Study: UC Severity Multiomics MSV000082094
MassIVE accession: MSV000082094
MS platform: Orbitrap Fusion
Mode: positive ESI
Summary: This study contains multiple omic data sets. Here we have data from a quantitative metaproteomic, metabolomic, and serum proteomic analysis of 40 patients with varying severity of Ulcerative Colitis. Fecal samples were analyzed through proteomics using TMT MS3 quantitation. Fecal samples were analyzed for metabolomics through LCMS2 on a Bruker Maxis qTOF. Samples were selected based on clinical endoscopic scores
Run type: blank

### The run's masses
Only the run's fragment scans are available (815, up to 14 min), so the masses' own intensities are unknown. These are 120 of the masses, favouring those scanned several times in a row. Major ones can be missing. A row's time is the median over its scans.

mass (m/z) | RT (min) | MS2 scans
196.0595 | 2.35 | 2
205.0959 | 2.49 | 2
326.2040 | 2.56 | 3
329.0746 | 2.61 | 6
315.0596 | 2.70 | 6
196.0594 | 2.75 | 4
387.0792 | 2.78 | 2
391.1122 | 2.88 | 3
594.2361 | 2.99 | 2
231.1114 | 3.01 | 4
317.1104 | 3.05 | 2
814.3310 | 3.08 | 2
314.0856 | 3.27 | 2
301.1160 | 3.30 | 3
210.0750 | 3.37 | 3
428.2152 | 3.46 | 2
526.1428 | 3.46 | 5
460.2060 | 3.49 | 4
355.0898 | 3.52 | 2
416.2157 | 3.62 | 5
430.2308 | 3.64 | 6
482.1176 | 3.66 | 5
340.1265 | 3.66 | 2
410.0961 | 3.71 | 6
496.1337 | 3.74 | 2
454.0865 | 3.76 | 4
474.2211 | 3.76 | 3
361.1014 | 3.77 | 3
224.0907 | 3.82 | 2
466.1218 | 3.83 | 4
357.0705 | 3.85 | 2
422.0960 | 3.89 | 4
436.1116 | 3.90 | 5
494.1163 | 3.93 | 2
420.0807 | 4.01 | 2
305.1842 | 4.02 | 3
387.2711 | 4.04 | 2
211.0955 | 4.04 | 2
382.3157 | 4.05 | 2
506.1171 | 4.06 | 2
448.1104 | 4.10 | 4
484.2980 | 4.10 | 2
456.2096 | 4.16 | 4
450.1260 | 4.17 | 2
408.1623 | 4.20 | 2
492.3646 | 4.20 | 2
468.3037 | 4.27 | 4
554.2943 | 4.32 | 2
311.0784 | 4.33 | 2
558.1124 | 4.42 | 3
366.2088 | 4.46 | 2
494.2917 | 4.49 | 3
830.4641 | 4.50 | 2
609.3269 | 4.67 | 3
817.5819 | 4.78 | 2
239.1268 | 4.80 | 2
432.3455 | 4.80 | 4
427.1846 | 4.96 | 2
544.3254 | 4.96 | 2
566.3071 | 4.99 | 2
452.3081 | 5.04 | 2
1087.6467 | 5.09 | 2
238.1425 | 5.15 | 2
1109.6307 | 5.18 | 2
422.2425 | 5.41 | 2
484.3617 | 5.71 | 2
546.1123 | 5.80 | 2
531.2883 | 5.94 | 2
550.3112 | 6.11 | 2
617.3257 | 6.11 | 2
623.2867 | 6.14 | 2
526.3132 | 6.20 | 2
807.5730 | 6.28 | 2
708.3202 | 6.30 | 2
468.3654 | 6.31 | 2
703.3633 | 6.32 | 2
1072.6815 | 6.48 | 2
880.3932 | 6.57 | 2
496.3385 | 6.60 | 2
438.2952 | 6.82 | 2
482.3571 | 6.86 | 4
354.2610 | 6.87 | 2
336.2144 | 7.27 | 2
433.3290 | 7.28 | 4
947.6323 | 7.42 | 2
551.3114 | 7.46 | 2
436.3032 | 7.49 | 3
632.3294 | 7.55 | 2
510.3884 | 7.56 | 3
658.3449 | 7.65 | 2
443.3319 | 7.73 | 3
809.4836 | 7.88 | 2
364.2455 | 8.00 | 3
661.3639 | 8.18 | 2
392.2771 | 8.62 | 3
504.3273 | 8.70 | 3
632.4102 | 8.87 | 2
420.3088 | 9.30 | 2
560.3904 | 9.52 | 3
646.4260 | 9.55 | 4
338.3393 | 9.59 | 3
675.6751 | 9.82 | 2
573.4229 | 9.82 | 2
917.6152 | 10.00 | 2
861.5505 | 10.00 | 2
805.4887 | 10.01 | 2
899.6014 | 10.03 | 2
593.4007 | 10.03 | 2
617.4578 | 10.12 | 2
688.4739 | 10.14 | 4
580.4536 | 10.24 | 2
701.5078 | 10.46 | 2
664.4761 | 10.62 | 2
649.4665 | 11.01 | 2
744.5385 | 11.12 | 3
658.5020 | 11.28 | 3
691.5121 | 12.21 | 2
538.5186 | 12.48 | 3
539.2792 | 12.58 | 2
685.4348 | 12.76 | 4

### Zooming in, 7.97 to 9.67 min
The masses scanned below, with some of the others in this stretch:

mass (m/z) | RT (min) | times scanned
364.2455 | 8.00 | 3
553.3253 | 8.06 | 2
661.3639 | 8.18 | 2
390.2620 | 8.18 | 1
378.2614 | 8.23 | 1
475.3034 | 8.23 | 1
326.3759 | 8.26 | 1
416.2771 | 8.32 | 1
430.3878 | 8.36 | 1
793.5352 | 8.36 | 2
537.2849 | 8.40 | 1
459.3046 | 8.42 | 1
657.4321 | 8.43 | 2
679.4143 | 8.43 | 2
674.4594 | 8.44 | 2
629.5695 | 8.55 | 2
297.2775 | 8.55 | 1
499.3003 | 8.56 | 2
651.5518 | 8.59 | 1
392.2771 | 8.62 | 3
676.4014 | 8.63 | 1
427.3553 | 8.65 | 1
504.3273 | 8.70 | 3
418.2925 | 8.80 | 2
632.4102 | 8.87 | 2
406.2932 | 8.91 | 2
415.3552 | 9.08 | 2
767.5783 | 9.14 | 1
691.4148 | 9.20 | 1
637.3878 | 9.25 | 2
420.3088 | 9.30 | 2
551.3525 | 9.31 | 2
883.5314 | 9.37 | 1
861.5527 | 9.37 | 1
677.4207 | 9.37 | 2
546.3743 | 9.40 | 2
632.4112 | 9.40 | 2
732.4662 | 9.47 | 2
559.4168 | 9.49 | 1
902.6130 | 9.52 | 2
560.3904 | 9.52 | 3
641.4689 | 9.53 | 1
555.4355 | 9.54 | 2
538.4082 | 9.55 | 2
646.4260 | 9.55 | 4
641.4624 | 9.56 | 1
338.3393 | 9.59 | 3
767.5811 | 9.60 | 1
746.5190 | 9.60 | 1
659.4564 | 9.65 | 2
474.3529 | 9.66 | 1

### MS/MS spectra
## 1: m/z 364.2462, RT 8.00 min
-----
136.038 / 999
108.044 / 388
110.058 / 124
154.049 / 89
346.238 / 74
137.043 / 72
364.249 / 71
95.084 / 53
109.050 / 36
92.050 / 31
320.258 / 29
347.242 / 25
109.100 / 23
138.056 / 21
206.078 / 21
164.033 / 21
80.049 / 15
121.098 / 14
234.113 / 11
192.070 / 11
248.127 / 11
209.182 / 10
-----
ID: The ion is C21H34NO4+. Estimated probability 1.00. Likely class: Benzene and substituted derivatives.
Assigned peaks:
  m/z 364.249 C21H34NO4+ precursor
  m/z 346.238 C21H32NO3+ (H2O lost)
  m/z 154.049 C7H8NO3+
  m/z 136.038 C7H6NO2+
  m/z 108.044 C6H6NO+
  m/z 95.084 C7H11+

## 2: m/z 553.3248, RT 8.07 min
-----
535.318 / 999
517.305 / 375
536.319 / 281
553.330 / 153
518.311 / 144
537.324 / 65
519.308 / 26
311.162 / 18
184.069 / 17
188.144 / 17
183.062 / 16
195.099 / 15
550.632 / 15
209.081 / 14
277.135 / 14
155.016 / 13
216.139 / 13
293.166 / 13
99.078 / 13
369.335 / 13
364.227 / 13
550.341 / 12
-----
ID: Mass differences fit H2O to 535.318, 2 H2O to 517.305. Formula: undetermined. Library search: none.

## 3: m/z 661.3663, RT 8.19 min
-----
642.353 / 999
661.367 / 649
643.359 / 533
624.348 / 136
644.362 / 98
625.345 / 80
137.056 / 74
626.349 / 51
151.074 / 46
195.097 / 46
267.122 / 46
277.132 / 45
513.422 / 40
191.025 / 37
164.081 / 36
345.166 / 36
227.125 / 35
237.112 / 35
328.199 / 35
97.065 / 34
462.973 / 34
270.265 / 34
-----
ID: Mass differences fit H2O to 643.359. Formula candidates: C35H53N2O10+, score 0.60. The first would be C35H52N2O10 as [M+H]+. If C35H53N2O10+: peaks explained: 643.359 C35H51N2O9+, 625.345 C35H49N2O8+, 277.132 C18H17N2O+, 267.122 C14H19O5+, 195.097 C6H15N2O5+, 151.074 C9H11O2+, 137.056 C3H9N2O4+. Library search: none.

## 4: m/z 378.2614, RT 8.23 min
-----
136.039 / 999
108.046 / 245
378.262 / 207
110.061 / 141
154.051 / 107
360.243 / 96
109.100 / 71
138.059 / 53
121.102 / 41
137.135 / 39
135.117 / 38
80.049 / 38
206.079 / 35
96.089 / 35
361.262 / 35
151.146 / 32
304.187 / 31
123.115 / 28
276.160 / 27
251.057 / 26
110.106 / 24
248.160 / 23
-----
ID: Ion C22H36NO4+, likely [M+H]+ of C22H35NO4; structure open. Estimated probability 0.94. Likely class: Benzene and substituted derivatives.
Candidates for C22H35NO4 [M+H]+, with the chance of each:
  CCCCCCCCCCCCCCC(=O)Nc1ccc(O)c(C(=O)O)c1 (in silico), p=0.15
  not listed, p=0.85
Assigned peaks:
  m/z 378.262 C22H36NO4+ precursor
  m/z 136.039 C7H6NO2+
  m/z 121.102 C9H13+
  m/z 110.061 C6H8NO+
  m/z 109.100 C8H13+

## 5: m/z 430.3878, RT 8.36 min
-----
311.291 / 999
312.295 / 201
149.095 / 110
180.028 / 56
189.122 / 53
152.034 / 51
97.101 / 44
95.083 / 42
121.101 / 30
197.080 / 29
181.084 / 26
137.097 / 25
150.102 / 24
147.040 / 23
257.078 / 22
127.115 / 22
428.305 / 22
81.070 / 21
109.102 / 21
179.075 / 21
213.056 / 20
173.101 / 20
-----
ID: Tentative composition C25H52NO4+. Estimated probability 0.52.
Assigned peaks:
  m/z 311.291 C20H39O2+
  m/z 149.095 C10H13O+
  m/z 97.101 C7H13+

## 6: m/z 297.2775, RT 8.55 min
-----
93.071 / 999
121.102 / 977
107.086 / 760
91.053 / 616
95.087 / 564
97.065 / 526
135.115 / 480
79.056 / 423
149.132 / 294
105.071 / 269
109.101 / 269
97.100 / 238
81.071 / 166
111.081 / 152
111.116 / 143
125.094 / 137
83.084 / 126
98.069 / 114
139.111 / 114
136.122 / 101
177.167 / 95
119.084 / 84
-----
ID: The ion is C19H37O2+. Estimated probability 1.00. Likely class: Fatty Acyls.
Assigned peaks:
  m/z 149.132 C11H17+
  m/z 139.111 C9H15O+
  m/z 135.115 C10H15+
  m/z 125.094 C8H13O+
  m/z 121.102 C9H13+
  m/z 119.084 C9H11+
  m/z 111.116 C8H15+
  m/z 111.081 C7H11O+
  m/z 109.101 C8H13+
  m/z 107.086 C8H11+
  m/z 97.100 C7H13+
  m/z 97.065 C6H9O+
  m/z 91.053 C7H7+

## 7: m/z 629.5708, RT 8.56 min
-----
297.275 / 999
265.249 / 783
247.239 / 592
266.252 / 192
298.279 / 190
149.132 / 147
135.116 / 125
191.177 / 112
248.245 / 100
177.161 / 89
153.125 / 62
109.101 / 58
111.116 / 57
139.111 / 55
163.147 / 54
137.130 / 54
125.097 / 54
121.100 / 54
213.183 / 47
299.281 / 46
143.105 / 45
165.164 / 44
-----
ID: The ion is C38H77O6+. Estimated probability 0.99. Likely class: Fatty Acyls.
Assigned peaks:
  m/z 297.275 C19H37O2+
  m/z 247.239 C18H31+
  m/z 213.183 C13H25O2+
  m/z 165.164 C12H21+
  m/z 163.147 C12H19+
  m/z 149.132 C11H17+
  m/z 143.105 C8H15O2+
  m/z 139.111 C9H15O+
  m/z 135.116 C10H15+
  m/z 125.097 C8H13O+
  m/z 121.100 C9H13+
  m/z 111.116 C8H15+
  m/z 109.101 C8H13+

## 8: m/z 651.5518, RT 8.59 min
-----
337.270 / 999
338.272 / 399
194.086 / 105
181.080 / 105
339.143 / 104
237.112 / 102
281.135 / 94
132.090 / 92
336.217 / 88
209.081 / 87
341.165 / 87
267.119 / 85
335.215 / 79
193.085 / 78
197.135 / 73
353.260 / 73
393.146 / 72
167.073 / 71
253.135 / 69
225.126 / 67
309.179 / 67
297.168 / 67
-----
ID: The ion is C38H76NaO6+. This ion alone may not settle the call. Estimated probability 0.94.

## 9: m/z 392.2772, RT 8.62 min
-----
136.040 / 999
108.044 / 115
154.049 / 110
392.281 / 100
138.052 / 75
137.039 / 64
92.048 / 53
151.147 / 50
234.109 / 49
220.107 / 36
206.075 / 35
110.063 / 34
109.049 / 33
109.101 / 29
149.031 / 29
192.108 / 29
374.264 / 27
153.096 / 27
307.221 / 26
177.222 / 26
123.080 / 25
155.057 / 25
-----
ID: The ion is C23H38NO4+. Estimated probability 1.00. Likely class: Benzene and substituted derivatives.
Assigned peaks:
  m/z 392.281 C23H38NO4+ precursor
  m/z 154.049 C7H8NO3+
  m/z 151.147 C11H19+
  m/z 136.040 C7H6NO2+
  m/z 108.044 C6H6NO+
  m/z 92.048 C6H6N+

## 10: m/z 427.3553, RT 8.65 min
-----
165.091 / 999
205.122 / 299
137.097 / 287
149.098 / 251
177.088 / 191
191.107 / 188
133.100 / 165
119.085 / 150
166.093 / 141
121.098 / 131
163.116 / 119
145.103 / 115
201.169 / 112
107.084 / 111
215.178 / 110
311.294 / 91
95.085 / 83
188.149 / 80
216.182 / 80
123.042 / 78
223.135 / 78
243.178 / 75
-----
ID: The ion is C29H47O2+. Estimated probability 0.97.
Candidates for C29H46O2 [M+H]+, with the chance of each:
  CC(C)=CCCC(C)=CCCC(C)CCCC1(C)CCc2c(C)c(O)c(C)c(C)c2O1, p=0.10
  Cc1c(C)c2c(c(C)c1O)CCC(C)(CCCC(C)CC=CC(C)C=CCC(C)C)O2, p=0.06
  CC(C)=CCCC(C)CCCC(C)=CCCC1(C)CCc2c(C)c(O)c(C)c(C)c2O1 (in silico), p=0.04
  not listed, p=0.80
Assigned peaks:
  m/z 311.294 C20H39O2+
  m/z 215.178 C16H23+
  m/z 205.122 C13H17O2+
  m/z 191.107 C12H15O2+
  m/z 165.091 C10H13O2+
  m/z 137.097 C9H13O+
  m/z 133.100 C10H13+
  m/z 119.085 C9H11+
  m/z 95.085 C7H11+

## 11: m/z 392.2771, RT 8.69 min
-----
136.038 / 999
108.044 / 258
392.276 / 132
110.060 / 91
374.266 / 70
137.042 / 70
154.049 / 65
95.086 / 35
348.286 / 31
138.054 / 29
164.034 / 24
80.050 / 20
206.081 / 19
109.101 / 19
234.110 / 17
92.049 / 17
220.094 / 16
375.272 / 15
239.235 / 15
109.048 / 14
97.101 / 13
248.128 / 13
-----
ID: The ion is C23H38NO4+. Estimated probability 1.00. Likely class: Benzene and substituted derivatives.
Assigned peaks:
  m/z 392.276 C23H38NO4+ precursor
  m/z 374.266 C23H36NO3+ (H2O lost)
  m/z 154.049 C7H8NO3+
  m/z 136.038 C7H6NO2+
  m/z 110.060 C6H8NO+
  m/z 108.044 C6H6NO+

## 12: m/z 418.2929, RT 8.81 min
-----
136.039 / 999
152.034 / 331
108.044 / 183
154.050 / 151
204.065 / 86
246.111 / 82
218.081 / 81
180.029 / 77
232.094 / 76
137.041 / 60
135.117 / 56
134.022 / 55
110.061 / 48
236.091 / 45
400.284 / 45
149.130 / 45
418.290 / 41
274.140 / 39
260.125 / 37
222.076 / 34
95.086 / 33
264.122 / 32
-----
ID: The ion is C25H40NO4+. Estimated probability 1.00. Likely class: Benzene and substituted derivatives.
Assigned peaks:
  m/z 418.290 C25H40NO4+ precursor
  m/z 400.284 C25H38NO3+ (H2O lost)
  m/z 246.111 C14H16NO3+
  m/z 236.091 C12H14NO4+
  m/z 218.081 C12H12NO3+
  m/z 204.065 C11H10NO3+
  m/z 180.029 C8H6NO4+
  m/z 154.050 C7H8NO3+
  m/z 152.034 C7H6NO3+
  m/z 136.039 C7H6NO2+
  m/z 135.117 C10H15+
  m/z 134.022 C7H4NO2+
  m/z 110.061 C6H8NO+
  m/z 108.044 C6H6NO+

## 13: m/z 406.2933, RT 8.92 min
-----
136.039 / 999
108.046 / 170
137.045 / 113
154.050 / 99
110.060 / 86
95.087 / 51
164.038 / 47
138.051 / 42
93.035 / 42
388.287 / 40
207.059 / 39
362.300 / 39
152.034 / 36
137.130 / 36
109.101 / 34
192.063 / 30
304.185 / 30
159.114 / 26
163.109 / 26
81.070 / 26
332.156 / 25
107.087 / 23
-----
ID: Ion C24H40NO4+, likely [M+H]+ of C24H39NO4; structure open. Estimated probability 0.77.
Assigned peaks:
  m/z 154.050 C7H8NO3+
  m/z 136.039 C7H6NO2+
  m/z 110.060 C6H8NO+

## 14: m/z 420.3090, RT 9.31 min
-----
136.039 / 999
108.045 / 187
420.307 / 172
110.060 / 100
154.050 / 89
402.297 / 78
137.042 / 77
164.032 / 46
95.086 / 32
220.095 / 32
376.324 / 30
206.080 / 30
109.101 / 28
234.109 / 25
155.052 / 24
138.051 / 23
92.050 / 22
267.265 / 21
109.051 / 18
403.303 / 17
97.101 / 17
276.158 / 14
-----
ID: Likely 2-hydroxy-5-(octadecanoylamino)benzoic acid, CCCCCCCCCCCCCCCCCC(=O)Nc1ccc(O)c(C(=O)O)c1 or a close isomer (C25H41NO4, [M+H]+). Estimated probability 0.76. Likely class: Benzene and substituted derivatives.
Assigned peaks:
  m/z 420.307 C25H42NO4+ precursor
  m/z 402.297 C25H40NO3+ (H2O lost)
  m/z 164.032 C8H6NO3+
  m/z 154.050 C7H8NO3+
  m/z 136.039 C7H6NO2+
  m/z 110.060 C6H8NO+
  m/z 108.045 C6H6NO+

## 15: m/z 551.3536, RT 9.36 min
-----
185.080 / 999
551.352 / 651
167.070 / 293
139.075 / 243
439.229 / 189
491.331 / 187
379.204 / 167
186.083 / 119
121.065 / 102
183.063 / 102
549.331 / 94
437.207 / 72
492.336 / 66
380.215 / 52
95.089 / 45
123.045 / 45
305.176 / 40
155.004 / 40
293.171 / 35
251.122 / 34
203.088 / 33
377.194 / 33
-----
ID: Ion C29H52NaO8+, likely [M+Na]+ of C29H52O8; structure open. Estimated probability 0.82.
Assigned peaks:
  m/z 551.352 C29H52NaO8+ precursor
  m/z 491.331 C27H48NaO6+ (C2H4O2 lost)
  m/z 439.229 C21H36NaO8+
  m/z 185.080 C9H13O4+
  m/z 183.063 C7H12NaO4+
  m/z 167.070 C9H11O3+
  m/z 139.075 C8H11O2+
  m/z 121.065 C8H9O+

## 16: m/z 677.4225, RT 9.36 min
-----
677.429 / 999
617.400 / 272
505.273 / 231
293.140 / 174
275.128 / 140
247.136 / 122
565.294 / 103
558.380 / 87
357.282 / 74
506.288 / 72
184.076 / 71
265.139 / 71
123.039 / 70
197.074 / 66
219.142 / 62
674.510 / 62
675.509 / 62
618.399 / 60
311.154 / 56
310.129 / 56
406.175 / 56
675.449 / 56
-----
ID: Mass differences fit C2H4O2 to 617.400. Formula: undetermined. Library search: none.

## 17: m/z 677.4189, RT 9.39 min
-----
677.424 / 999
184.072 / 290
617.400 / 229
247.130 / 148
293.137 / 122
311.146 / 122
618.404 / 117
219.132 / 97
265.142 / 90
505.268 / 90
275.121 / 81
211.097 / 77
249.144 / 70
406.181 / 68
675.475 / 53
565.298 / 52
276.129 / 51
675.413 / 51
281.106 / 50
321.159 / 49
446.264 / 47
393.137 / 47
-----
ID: Mass differences fit C2H4O2 to 617.400. Formula: undetermined. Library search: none.

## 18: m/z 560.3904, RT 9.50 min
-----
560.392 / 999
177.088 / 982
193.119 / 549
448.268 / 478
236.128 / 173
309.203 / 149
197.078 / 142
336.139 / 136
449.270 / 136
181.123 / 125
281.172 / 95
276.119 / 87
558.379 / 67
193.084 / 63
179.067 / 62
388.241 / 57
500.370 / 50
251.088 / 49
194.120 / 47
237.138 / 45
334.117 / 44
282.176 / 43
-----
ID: Ion C31H55NNaO6+, likely [M+Na]+ of C31H55NO6; structure open. A better scan would help confirm this. Estimated probability 0.75.
Assigned peaks:
  m/z 560.392 C31H55NNaO6+ precursor
  m/z 500.370 C29H51NNaO4+ (C2H4O2 lost)
  m/z 448.268 C23H39NNaO6+
  m/z 336.139 C15H23NNaO6+
  m/z 276.119 C13H19NNaO4+
  m/z 251.088 C11H16NaO5+
  m/z 236.128 C13H18NO3+
  m/z 197.078 C8H14NaO4+
  m/z 193.119 C10H18NaO2+
  m/z 193.084 C9H14NaO3+
  m/z 181.123 C11H17O2+
  m/z 179.067 C8H12NaO3+
  m/z 177.088 C9H14NaO2+

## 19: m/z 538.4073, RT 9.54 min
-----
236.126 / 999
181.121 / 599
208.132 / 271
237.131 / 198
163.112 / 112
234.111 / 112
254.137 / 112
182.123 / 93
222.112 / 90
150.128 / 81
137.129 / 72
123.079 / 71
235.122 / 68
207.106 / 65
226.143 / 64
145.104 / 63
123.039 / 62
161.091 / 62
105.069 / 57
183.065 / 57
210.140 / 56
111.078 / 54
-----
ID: Appears at about the same time as scan 18, and the two masses fit one molecule, C31H55NO6, as [M+Na]+ there and [M+H]+ here. The ion is then C31H56NO6+.
Assigned peaks:
  m/z 254.137 C13H20NO4+
  m/z 236.126 C13H18NO3+
  m/z 234.111 C13H16NO3+
  m/z 226.143 C12H20NO3+
  m/z 222.112 C12H16NO3+
  m/z 208.132 C12H18NO2+
  m/z 183.065 C9H11O4+
  m/z 181.121 C11H17O2+
  m/z 163.112 C11H15O+
  m/z 150.128 C10H16N+
  m/z 123.079 C8H11O+
  m/z 105.069 C8H9+

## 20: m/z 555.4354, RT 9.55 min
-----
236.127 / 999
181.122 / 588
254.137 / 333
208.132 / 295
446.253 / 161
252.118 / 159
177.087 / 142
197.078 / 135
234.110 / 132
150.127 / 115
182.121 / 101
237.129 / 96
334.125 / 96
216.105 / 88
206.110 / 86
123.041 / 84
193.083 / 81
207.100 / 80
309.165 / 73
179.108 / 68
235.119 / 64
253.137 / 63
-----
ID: Appears at about the same time as scan 18, and together they fit one molecule, C31H55NO6, as [M+Na]+ there and [M+NH4]+ here. The ion is then C31H59N2O6+.
Assigned peaks:
  m/z 254.137 C13H20NO4+
  m/z 253.137 C9H21N2O6+
  m/z 236.127 C13H18NO3+
  m/z 234.110 C13H16NO3+
  m/z 208.132 C12H18NO2+
  m/z 207.100 C12H15O3+
  m/z 181.122 C11H17O2+
  m/z 177.087 C6H13N2O4+
  m/z 150.127 C10H16N+

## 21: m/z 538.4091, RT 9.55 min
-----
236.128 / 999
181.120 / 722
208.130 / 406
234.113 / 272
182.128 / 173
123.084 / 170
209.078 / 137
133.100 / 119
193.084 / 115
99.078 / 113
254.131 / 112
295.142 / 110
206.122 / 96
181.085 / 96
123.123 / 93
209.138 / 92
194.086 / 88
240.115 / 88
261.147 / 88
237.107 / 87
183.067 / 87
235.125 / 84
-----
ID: Elutes with scan 18, and together they fit one molecule, C31H55NO6, as [M+Na]+ there and [M+H]+ here. That would make the ion C31H56NO6+.
Assigned peaks:
  m/z 295.142 C15H21NO5+•
  m/z 261.147 C16H21O3+
  m/z 254.131 C17H18O2+•
  m/z 236.128 C13H18NO3+
  m/z 234.113 C13H16NO3+
  m/z 209.138 C9H21O5+
  m/z 193.084 C11H13O3+
  m/z 181.120 C11H17O2+
  m/z 181.085 C10H13O3+
  m/z 133.100 C10H13+

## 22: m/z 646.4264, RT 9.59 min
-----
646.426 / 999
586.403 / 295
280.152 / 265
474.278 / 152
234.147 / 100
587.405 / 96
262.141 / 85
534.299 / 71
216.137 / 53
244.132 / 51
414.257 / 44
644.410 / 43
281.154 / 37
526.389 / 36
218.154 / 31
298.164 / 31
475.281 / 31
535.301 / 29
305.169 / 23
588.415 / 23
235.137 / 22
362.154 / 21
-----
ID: Tentative composition C35H61NNaO8+. Estimated probability 0.69.
Assigned peaks:
  m/z 646.426 C35H61NNaO8+ precursor
  m/z 586.403 C33H57NNaO6+ (C2H4O2 lost)
  m/z 534.299 C27H45NNaO8+
  m/z 526.389 C33H52NO4+
  m/z 474.278 C25H41NNaO6+
  m/z 362.154 C17H25NNaO6+
  m/z 305.169 C16H26NaO4+
  m/z 298.164 C15H24NO5+
  m/z 234.147 C14H20NO2+
  m/z 218.154 C14H20NO+

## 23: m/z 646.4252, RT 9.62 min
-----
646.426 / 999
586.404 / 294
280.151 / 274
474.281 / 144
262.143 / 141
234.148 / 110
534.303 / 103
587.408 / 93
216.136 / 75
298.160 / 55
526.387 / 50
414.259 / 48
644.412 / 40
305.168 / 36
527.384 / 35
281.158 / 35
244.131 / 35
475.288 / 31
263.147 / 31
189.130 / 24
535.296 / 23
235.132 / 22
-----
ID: Tentative composition C35H61NNaO8+. Estimated probability 0.69.
Assigned peaks:
  m/z 646.426 C35H61NNaO8+ precursor
  m/z 586.404 C33H57NNaO6+ (C2H4O2 lost)
  m/z 534.303 C27H45NNaO8+
  m/z 475.288 C25H42NNaO6+•
  m/z 474.281 C25H41NNaO6+
  m/z 414.259 C23H37NNaO4+
  m/z 298.160 C13H25NNaO5+
  m/z 281.158 C12H25O7+
  m/z 262.143 C15H20NO3+
  m/z 235.132 C14H19O3+
  m/z 234.148 C14H20NO2+

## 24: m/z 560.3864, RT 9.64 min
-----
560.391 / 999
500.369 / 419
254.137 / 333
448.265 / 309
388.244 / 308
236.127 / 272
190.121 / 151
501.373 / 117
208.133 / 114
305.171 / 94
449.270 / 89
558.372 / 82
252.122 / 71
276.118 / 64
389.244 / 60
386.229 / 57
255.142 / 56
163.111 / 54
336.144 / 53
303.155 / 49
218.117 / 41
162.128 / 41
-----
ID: Ion C31H55NNaO6+, likely [M+Na]+ of C31H55NO6; structure open. Estimated probability 0.84.
Assigned peaks:
  m/z 560.391 C31H55NNaO6+ precursor
  m/z 500.369 C29H51NNaO4+ (C2H4O2 lost)
  m/z 448.265 C23H39NNaO6+
  m/z 388.244 C21H35NNaO4+
  m/z 386.229 C21H33NNaO4+
  m/z 305.171 C16H26NaO4+
  m/z 303.155 C16H24NaO4+
  m/z 276.118 C13H19NNaO4+
  m/z 252.122 C13H18NO4+
  m/z 236.127 C13H18NO3+
  m/z 218.117 C13H16NO2+
  m/z 208.133 C12H18NO2+
  m/z 190.121 C12H16NO+
  m/z 163.111 C11H15O+
  m/z 162.128 C11H16N+

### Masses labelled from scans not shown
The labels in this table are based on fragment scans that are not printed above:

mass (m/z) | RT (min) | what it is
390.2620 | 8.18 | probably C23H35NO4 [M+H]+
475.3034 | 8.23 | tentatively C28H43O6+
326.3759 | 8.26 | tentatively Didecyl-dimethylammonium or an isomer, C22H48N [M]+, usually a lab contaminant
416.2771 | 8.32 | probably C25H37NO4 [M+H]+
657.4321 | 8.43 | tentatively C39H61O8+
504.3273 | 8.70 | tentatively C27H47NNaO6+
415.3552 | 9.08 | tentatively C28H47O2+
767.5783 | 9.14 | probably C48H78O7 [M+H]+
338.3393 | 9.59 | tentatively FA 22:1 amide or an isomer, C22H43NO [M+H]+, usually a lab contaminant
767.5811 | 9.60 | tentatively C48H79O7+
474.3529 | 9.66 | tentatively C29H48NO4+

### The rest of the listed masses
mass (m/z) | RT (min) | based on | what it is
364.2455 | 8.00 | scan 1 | C21H34NO4+
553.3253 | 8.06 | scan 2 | unknown
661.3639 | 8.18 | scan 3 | unknown
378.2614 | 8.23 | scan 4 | probably C22H35NO4 [M+H]+
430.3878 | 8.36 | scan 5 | tentatively C25H52NO4+
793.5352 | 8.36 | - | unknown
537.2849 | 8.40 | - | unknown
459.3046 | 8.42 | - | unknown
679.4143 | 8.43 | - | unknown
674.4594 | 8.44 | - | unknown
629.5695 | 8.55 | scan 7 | C38H77O6+
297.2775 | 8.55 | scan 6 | C19H37O2+
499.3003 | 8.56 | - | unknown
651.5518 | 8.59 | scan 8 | probably C38H76NaO6+
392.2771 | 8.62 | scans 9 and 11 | C23H38NO4+
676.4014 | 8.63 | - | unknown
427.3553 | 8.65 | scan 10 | C29H47O2+
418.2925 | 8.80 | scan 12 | C25H40NO4+
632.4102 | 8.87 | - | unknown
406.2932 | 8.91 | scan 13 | probably C24H39NO4 [M+H]+
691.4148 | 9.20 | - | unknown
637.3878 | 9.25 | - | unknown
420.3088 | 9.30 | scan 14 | likely 2-hydroxy-5-(octadecanoylamino)benzoic acid or an isomer, C25H41NO4 [M+H]+
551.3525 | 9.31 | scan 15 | probably C29H52O8 [M+Na]+
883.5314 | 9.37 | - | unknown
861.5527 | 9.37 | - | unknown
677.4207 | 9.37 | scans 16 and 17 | unknown
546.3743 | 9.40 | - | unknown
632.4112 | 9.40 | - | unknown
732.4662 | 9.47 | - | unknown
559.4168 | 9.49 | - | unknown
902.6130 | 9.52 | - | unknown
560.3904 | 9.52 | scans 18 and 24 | probably C31H55NO6 [M+Na]+
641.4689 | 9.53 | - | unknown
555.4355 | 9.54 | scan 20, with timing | probably [M+NH4]+ of the molecule that gives 560.3904 (C31H55NO6)
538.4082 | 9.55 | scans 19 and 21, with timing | probably [M+H]+ of the molecule that gives 560.3904 (C31H55NO6)
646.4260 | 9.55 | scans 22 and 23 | tentatively C35H61NNaO8+
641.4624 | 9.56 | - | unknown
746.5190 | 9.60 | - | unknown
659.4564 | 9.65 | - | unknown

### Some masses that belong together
- At 9.52 min, 3 masses probably come from one molecule, C31H55NO6: 560.3904 [M+Na]+, 538.4082 [M+H]+ and 555.4355 [M+NH4]+.